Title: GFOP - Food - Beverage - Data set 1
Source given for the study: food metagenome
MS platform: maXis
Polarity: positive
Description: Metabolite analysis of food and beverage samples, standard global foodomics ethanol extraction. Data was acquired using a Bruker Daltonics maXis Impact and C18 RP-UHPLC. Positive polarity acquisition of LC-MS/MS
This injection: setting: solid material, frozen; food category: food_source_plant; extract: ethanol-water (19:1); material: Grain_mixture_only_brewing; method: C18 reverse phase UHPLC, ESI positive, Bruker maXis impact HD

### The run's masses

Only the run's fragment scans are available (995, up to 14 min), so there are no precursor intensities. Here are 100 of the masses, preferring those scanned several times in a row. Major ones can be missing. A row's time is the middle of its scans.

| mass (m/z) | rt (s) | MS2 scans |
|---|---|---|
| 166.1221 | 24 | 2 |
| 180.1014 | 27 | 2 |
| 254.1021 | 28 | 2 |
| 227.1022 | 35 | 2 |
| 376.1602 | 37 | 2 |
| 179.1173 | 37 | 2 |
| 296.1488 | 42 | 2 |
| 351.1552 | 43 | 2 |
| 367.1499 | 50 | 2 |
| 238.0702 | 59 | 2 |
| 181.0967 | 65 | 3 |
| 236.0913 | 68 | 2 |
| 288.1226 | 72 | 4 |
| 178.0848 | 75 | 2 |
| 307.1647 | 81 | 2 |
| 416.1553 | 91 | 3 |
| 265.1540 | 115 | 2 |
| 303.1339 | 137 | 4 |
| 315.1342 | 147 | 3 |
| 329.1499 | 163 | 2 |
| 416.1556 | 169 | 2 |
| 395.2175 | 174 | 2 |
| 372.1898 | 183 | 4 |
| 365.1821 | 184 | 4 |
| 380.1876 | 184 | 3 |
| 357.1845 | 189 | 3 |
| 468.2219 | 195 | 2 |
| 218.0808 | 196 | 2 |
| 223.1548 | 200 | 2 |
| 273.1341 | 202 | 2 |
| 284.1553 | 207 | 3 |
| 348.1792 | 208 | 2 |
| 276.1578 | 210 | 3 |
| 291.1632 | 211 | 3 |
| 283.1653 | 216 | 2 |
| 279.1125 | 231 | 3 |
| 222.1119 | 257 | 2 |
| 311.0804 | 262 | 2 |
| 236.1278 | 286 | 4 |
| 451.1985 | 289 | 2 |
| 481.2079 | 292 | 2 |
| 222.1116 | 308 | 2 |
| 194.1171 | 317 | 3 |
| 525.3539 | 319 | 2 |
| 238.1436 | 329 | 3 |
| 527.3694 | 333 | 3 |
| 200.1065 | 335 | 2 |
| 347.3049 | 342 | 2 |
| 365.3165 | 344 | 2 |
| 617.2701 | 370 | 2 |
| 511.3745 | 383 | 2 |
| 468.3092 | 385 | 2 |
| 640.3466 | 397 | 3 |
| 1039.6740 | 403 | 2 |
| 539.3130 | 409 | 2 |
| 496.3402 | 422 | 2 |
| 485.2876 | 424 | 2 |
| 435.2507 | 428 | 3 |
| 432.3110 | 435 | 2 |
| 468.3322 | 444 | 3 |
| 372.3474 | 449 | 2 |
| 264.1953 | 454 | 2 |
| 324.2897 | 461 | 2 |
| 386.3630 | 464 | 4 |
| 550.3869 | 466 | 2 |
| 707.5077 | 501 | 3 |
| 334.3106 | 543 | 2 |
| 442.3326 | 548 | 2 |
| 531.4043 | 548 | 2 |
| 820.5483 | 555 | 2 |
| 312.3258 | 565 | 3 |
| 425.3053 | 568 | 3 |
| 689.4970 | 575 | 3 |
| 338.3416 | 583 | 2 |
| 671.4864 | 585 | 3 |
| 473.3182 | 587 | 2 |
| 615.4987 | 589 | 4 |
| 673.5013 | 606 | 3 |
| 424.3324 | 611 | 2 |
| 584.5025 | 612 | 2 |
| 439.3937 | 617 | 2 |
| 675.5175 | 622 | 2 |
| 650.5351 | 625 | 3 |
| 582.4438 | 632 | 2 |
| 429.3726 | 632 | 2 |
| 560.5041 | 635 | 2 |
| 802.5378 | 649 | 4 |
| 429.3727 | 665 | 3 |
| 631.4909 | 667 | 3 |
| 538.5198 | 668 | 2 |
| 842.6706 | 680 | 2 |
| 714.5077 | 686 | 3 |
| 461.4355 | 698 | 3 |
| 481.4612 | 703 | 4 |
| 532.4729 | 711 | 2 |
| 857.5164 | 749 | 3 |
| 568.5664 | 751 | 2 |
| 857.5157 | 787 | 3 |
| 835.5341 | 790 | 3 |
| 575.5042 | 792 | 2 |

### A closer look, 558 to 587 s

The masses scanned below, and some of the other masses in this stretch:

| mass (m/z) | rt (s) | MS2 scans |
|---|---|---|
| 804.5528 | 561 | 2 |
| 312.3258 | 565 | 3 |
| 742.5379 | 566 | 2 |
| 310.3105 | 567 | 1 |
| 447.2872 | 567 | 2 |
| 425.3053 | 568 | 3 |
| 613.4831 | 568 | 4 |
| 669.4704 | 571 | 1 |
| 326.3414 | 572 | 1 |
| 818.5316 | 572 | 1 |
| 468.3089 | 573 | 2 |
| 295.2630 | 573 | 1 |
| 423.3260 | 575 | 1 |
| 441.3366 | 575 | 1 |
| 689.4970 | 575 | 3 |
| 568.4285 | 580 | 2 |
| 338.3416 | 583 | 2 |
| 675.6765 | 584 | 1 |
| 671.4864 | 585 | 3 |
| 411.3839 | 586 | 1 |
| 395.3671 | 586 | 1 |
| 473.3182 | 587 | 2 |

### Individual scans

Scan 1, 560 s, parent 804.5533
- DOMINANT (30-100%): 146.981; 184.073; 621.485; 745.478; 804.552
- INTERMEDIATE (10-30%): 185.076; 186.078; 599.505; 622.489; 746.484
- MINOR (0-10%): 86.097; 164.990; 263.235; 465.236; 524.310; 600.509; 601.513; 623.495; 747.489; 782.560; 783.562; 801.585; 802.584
Ion formula C44H80NNaO8P+; adduct and structure open. Estimated probability 0.98.
Peak assignments:
m/z 86.097 C5H12N+
m/z 146.981 C2H5NaO4P+
m/z 465.236 C23H39NaO6P+
m/z 745.478 C41H71NaO8P+ (loss of C3H9N)
m/z 804.552 C44H80NNaO8P+ (precursor)

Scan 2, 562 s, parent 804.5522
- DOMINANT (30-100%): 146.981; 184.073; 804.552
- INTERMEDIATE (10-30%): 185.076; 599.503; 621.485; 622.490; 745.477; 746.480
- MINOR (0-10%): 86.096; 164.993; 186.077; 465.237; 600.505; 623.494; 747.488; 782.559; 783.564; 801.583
Ion formula C44H80NNaO8P+; adduct and structure open. Estimated probability 0.98.
Peak assignments:
m/z 86.096 C5H12N+
m/z 146.981 C2H5NaO4P+
m/z 599.503 C39H67O4+
m/z 745.477 C41H71NaO8P+ (loss of C3H9N)
m/z 746.480 C41H72NaO8P+•
m/z 804.552 C44H80NNaO8P+ (precursor)

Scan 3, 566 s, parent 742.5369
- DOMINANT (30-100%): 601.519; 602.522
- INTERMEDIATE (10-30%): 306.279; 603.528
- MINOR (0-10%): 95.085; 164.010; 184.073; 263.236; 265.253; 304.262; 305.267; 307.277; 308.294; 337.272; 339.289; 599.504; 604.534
Ion formula C41H77NO8P+; adduct and structure open. Estimated probability 1.00.
Peak assignments:
m/z 184.073 C5H15NO4P+
m/z 263.236 C18H31O+
m/z 265.253 C18H33O+
m/z 304.262 C20H34NO+
m/z 306.279 C20H36NO+
m/z 308.294 C20H38NO+
m/z 601.519 C39H69O4+

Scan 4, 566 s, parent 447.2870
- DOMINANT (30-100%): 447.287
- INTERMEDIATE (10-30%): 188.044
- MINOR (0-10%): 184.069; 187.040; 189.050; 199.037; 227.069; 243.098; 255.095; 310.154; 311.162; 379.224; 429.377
C28H40NaO3+; most likely C28H40O3 as [M+Na]+. No structure assigned. Estimated probability 0.81. Class: Prenol lipids.
Peak assignments:
m/z 188.044 C9H9NaO3+•
m/z 227.069 C14H11O3+
m/z 243.098 C13H16NaO3+
m/z 447.287 C28H40NaO3+ (precursor)
Ranked candidates for C28H40O3 [M+Na]+:
COC1=CC(=O)C(C)=C(CC=C(C)CCC=C(C)CCC=C(C)CCC=C(C)C)C1=O 26%
something else 74%

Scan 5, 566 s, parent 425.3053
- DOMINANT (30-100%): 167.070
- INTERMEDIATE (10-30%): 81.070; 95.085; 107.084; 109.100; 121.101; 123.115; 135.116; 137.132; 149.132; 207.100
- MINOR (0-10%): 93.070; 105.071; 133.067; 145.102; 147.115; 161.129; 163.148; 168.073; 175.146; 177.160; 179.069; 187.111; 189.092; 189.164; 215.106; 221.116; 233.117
Comes out with scan 4, and together they fit one molecule, C28H40O3, as [M+Na]+ there and [M+H]+ here. So this ion is probably C28H41O3+.
Peak assignments:
m/z 81.070 C6H9+
m/z 93.070 C7H9+
m/z 95.085 C7H11+
m/z 107.084 C8H11+
m/z 121.101 C9H13+
m/z 123.115 C9H15+
m/z 135.116 C10H15+
m/z 137.132 C10H17+
m/z 149.132 C11H17+
m/z 163.148 C12H19+
m/z 167.070 C9H11O3+
m/z 179.069 C10H11O3+
m/z 187.111 C13H15O+
m/z 189.164 C14H21+
m/z 207.100 C12H15O3+
m/z 215.106 C14H15O2+
m/z 221.116 C13H17O3+
m/z 233.117 C14H17O3+
Ranked candidates for C28H40O3 [M+H]+:
COC1=CC(=O)C(C)=C(CC=C(C)CCC=C(C)CCC=C(C)CCC=C(C)C)C1=O 26%
something else 74%

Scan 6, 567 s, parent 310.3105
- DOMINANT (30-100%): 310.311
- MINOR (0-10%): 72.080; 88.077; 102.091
C20H40NO+; most likely C20H39NO as [M+H]+. No structure assigned. Estimated probability 0.81.
Peak assignments:
m/z 72.080 C4H10N+
m/z 102.091 C5H12NO+
m/z 310.311 C20H40NO+ (precursor)
Ranked candidates for C20H39NO [M+H]+:
1-Hexadecanoylpyrrolidine, CCCCCCCCCCCCCCCC(=O)N1CCCC1 45%
CC(C)C(=O)N1CC(C(C)C)(C(C)C)C(C(C)C)C1C(C)C 3%
something else 52%

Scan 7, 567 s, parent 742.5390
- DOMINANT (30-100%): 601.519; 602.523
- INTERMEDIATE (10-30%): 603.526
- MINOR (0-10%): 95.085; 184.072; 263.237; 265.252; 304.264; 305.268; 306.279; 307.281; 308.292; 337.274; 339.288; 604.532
Fragments are those of a phosphatidylethanolamine. Mass fits PE 36:3, C41H76NO8P, as [M+H]+.
Peak assignments:
m/z 263.237 C18H31O+
m/z 265.252 C18H33O+
m/z 306.279 C20H36NO+
m/z 601.519 C39H69O4+

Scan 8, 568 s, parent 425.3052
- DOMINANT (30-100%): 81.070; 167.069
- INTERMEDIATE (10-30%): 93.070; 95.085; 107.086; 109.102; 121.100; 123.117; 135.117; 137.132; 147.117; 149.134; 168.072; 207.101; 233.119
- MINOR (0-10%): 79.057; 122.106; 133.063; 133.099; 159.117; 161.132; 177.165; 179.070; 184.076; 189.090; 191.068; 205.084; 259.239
Appears at about the same time as scan 4, and the two masses fit one molecule, C28H40O3, as [M+Na]+ there and [M+H]+ here. That would make the ion C28H41O3+.
Peak assignments:
m/z 81.070 C6H9+
m/z 93.070 C7H9+
m/z 95.085 C7H11+
m/z 107.086 C8H11+
m/z 109.102 C8H13+
m/z 121.100 C9H13+
m/z 123.117 C9H15+
m/z 135.117 C10H15+
m/z 137.132 C10H17+
m/z 147.117 C11H15+
m/z 159.117 C12H15+
m/z 161.132 C12H17+
m/z 167.069 C9H11O3+
m/z 179.070 C10H11O3+
m/z 189.090 C12H13O2+
m/z 205.084 C12H13O3+
m/z 207.101 C12H15O3+
Ranked candidates for C28H40O3 [M+H]+:
COC1=CC(=O)C(C)=C(CC=C(C)CCC=C(C)CCC=C(C)CCC=C(C)C)C1=O 26%
something else 74%

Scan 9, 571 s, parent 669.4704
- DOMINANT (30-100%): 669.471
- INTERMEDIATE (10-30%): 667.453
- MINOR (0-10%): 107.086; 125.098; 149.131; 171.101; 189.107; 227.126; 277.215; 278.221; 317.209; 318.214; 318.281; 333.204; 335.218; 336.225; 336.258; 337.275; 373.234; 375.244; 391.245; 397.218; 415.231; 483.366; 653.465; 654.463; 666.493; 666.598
Small ions: 171.101 C9H15O3+, 149.131 C11H17+, 107.086 C8H11+.

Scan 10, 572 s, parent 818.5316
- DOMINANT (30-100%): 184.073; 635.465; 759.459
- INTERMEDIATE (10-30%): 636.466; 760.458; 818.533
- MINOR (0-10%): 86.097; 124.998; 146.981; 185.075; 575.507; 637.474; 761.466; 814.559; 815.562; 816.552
Ion formula probably C44H78NNaO9P+. Estimated probability 0.83.
Peak assignments:
m/z 146.981 C2H5NaO4P+
m/z 759.459 C41H69NaO9P+ (loss of C3H9N)
m/z 818.533 C44H78NNaO9P+ (precursor)

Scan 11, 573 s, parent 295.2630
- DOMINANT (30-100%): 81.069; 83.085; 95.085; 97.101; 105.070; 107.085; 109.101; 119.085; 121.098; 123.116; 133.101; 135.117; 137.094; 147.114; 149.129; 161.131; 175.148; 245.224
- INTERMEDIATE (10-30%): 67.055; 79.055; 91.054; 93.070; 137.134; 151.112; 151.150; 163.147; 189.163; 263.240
Ion formula C19H35O2+; adduct and structure open. Estimated probability 1.00.
Peak assignments:
m/z 81.069 C6H9+
m/z 83.085 C6H11+
m/z 91.054 C7H7+
m/z 93.070 C7H9+
m/z 95.085 C7H11+
m/z 97.101 C7H13+
m/z 105.070 C8H9+
m/z 107.085 C8H11+
m/z 109.101 C8H13+
m/z 119.085 C9H11+
m/z 123.116 C9H15+
m/z 133.101 C10H13+
m/z 135.117 C10H15+
m/z 151.112 C10H15O+
m/z 163.147 C12H19+

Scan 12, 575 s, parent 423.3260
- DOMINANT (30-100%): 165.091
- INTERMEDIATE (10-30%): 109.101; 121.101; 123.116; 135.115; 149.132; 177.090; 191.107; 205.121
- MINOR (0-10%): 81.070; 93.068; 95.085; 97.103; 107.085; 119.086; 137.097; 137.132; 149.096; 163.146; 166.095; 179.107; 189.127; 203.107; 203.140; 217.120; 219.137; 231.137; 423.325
Ion formula C29H43O2+; adduct and structure open. Estimated probability 1.00.
Peak assignments:
m/z 81.070 C6H9+
m/z 95.085 C7H11+
m/z 107.085 C8H11+
m/z 109.101 C8H13+
m/z 121.101 C9H13+
m/z 123.116 C9H15+
m/z 137.097 C9H13O+
m/z 137.132 C10H17+
m/z 149.096 C10H13O+
m/z 149.132 C11H17+
m/z 165.091 C10H13O2+
m/z 177.090 C11H13O2+
m/z 179.107 C11H15O2+
m/z 189.127 C13H17O+
m/z 191.107 C12H15O2+
m/z 205.121 C13H17O2+
m/z 217.120 C14H17O2+
m/z 219.137 C14H19O2+
m/z 231.137 C15H19O2+
m/z 423.325 C29H43O2+ (precursor)

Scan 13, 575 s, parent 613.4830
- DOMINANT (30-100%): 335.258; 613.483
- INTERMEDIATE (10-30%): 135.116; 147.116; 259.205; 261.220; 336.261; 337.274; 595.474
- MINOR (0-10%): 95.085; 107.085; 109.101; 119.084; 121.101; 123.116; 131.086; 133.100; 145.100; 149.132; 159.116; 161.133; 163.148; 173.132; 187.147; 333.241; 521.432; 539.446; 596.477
C39H65O5+; most likely C39H64O5 as [M+H]+. No structure assigned. Estimated probability 0.95.
Peak assignments:
m/z 95.085 C7H11+
m/z 107.085 C8H11+
m/z 109.101 C8H13+
m/z 121.101 C9H13+
m/z 123.116 C9H15+
m/z 131.086 C10H11+
m/z 133.100 C10H13+
m/z 135.116 C10H15+
m/z 145.100 C11H13+
m/z 147.116 C11H15+
m/z 149.132 C11H17+
m/z 159.116 C12H15+
m/z 161.133 C12H17+
m/z 163.148 C12H19+
m/z 173.132 C13H17+
m/z 187.147 C14H19+
m/z 259.205 C18H27O+
m/z 261.220 C18H29O+
m/z 333.241 C21H33O3+
m/z 335.258 C21H35O3+
m/z 337.274 C21H37O3+
m/z 521.432 C36H57O2+ (loss of C3H8O3)
m/z 539.446 C36H59O3+ (loss of C3H6O2)
m/z 613.483 C39H65O5+ (precursor)

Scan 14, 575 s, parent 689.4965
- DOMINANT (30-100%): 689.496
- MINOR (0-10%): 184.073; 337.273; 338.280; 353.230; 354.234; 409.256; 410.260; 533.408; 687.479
Tentative formulas, best first: C39H70NaO8+, score 0.19.

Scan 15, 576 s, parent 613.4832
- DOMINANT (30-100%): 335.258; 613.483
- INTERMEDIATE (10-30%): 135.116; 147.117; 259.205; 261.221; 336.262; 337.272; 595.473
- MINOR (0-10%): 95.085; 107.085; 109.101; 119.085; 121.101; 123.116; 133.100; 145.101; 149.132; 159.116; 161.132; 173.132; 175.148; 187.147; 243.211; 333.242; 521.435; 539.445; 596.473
C39H65O5+; most likely C39H64O5 as [M+H]+. No structure assigned. Estimated probability 0.95.
Peak assignments:
m/z 95.085 C7H11+
m/z 107.085 C8H11+
m/z 109.101 C8H13+
m/z 119.085 C9H11+
m/z 121.101 C9H13+
m/z 123.116 C9H15+
m/z 133.100 C10H13+
m/z 135.116 C10H15+
m/z 145.101 C11H13+
m/z 147.117 C11H15+
m/z 149.132 C11H17+
m/z 159.116 C12H15+
m/z 161.132 C12H17+
m/z 173.132 C13H17+
m/z 175.148 C13H19+
m/z 187.147 C14H19+
m/z 243.211 C18H27+
m/z 259.205 C18H27O+
m/z 261.221 C18H29O+
m/z 333.242 C21H33O3+
m/z 335.258 C21H35O3+
m/z 337.272 C21H37O3+
m/z 521.435 C36H57O2+ (loss of C3H8O3)
m/z 539.445 C36H59O3+ (loss of C3H6O2)
m/z 595.473 C39H63O4+ (loss of H2O)
m/z 613.483 C39H65O5+ (precursor)

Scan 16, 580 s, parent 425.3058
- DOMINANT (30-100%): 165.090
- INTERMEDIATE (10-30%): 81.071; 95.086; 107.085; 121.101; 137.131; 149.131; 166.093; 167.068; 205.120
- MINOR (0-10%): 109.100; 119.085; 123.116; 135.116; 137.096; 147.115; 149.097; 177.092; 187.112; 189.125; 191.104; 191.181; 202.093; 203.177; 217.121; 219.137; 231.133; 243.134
This mass peaks at the same time as that of scan 4, and together they fit one molecule, C28H40O3, as [M+Na]+ there and [M+H]+ here. That would make the ion C28H41O3+.
Peak assignments:
m/z 95.086 C7H11+
m/z 107.085 C8H11+
m/z 109.100 C8H13+
m/z 119.085 C9H11+
m/z 121.101 C9H13+
m/z 123.116 C9H15+
m/z 135.116 C10H15+
m/z 137.096 C9H13O+
m/z 137.131 C10H17+
m/z 147.115 C11H15+
m/z 165.090 C10H13O2+
m/z 217.121 C14H17O2+
m/z 219.137 C14H19O2+

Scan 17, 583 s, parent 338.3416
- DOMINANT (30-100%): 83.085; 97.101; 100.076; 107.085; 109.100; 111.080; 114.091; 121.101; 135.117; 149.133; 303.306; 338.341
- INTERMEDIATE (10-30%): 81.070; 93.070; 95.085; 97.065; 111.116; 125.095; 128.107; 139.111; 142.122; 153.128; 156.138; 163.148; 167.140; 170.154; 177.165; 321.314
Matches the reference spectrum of FA 22:1 amide: C22H43NO, ion [M+H]+.
Peak assignments:
m/z 81.070 C6H9+
m/z 83.085 C6H11+
m/z 93.070 C7H9+
m/z 95.085 C7H11+
m/z 97.065 C6H9O+
m/z 97.101 C7H13+
m/z 100.076 C5H10NO+
m/z 107.085 C8H11+
m/z 111.080 C7H11O+
m/z 111.116 C8H15+
m/z 114.091 C6H12NO+
m/z 121.101 C9H13+
m/z 125.095 C8H13O+
m/z 128.107 C7H14NO+
m/z 135.117 C10H15+
m/z 139.111 C9H15O+
m/z 142.122 C8H16NO+
m/z 149.133 C11H17+
m/z 153.128 C10H17O+
m/z 156.138 C9H18NO+
m/z 163.148 C12H19+
m/z 170.154 C10H20NO+
m/z 321.314 C22H41O+ (loss of NH3)
m/z 338.341 C22H44NO+ (precursor)

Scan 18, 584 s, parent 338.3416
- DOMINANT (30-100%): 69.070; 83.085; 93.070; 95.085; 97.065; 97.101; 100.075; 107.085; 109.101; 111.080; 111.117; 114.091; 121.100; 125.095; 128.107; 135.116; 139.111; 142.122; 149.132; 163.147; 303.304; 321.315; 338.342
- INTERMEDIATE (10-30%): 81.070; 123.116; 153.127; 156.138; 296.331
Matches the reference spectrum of FA 22:1 amide: C22H43NO, ion [M+H]+.
Peak assignments:
m/z 69.070 C5H9+
m/z 81.070 C6H9+
m/z 83.085 C6H11+
m/z 93.070 C7H9+
m/z 95.085 C7H11+
m/z 97.065 C6H9O+
m/z 97.101 C7H13+
m/z 100.075 C5H10NO+
m/z 107.085 C8H11+
m/z 109.101 C8H13+
m/z 111.080 C7H11O+
m/z 111.117 C8H15+
m/z 114.091 C6H12NO+
m/z 121.100 C9H13+
m/z 123.116 C9H15+
m/z 125.095 C8H13O+
m/z 128.107 C7H14NO+
m/z 135.116 C10H15+
m/z 139.111 C9H15O+
m/z 142.122 C8H16NO+
m/z 149.132 C11H17+
m/z 153.127 C10H17O+
m/z 156.138 C9H18NO+
m/z 163.147 C12H19+
m/z 303.304 C22H39+ (loss of H2O + NH3)
m/z 321.315 C22H41O+ (loss of NH3)
m/z 338.342 C22H44NO+ (precursor)

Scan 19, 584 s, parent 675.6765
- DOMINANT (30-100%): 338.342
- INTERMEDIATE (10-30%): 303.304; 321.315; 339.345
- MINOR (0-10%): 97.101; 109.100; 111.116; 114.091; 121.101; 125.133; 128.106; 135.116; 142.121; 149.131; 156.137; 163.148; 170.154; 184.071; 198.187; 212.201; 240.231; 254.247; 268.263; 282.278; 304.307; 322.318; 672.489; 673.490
Appears at about the same time as scan 17, and the two masses fit one molecule, C22H43NO, as [M+H]+ there and [2M+H]+ here. That would make the ion C44H87N2O2+.
Peak assignments:
m/z 111.116 C8H15+
m/z 135.116 C10H15+
m/z 303.304 C22H39+
m/z 321.315 C22H41O+
m/z 338.342 C22H44NO+

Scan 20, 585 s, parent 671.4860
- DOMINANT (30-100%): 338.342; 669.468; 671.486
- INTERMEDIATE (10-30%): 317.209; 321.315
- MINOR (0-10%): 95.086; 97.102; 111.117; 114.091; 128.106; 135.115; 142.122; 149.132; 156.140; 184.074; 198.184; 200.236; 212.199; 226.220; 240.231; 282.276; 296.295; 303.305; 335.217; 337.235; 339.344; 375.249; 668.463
Small ions: 111.117 C8H15+, 97.102 C7H13+.

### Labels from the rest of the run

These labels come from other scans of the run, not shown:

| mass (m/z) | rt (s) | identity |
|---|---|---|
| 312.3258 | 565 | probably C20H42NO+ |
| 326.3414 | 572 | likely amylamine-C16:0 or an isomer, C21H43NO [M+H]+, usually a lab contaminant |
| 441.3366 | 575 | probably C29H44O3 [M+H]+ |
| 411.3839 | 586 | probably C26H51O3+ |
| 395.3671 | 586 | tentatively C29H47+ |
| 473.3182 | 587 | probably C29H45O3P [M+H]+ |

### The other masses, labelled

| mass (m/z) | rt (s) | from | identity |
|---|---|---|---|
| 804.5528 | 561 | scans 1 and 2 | C44H80NNaO8P+ |
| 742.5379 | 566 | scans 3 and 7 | PE 36:3, C41H76NO8P [M+H]+ |
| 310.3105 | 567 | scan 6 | probably C20H39NO [M+H]+ |
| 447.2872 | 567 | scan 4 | probably C28H40O3 [M+Na]+ |
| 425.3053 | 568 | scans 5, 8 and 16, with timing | probably [M+H]+ of the molecule that gives 447.2872 (C28H40O3) |
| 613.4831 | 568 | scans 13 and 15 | probably C39H64O5 [M+H]+ |
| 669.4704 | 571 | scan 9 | no label |
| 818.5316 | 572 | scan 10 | tentatively C44H78NNaO9P+ |
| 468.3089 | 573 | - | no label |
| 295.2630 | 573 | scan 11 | C19H35O2+ |
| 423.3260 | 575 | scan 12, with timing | probably [M+H-H2O]+ of the molecule that gives 441.3366 (C29H44O3) |
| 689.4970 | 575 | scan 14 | no label |
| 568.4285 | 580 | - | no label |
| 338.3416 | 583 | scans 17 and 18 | putatively FA 22:1 amide, C22H43NO [M+H]+, usually a lab contaminant |
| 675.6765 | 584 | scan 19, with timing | probably [2M+H]+ of the molecule that gives 338.3416 (putatively FA 22:1 amide), usually a lab contaminant |
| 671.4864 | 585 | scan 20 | no label |

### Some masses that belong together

- At 567 s, 2 masses probably come from one molecule, C28H40O3: 447.2872 [M+Na]+ and 425.3053 [M+H]+.
- At 575 s, 2 masses probably come from one molecule, C29H44O3: 441.3366 [M+H]+ and 423.3260 [M+H-H2O]+.
- At 583 s, 2 masses probably come from one molecule, putatively FA 22:1 amide (C22H43NO), usually a lab contaminant: 338.3416 [M+H]+ and 675.6765 [2M+H]+.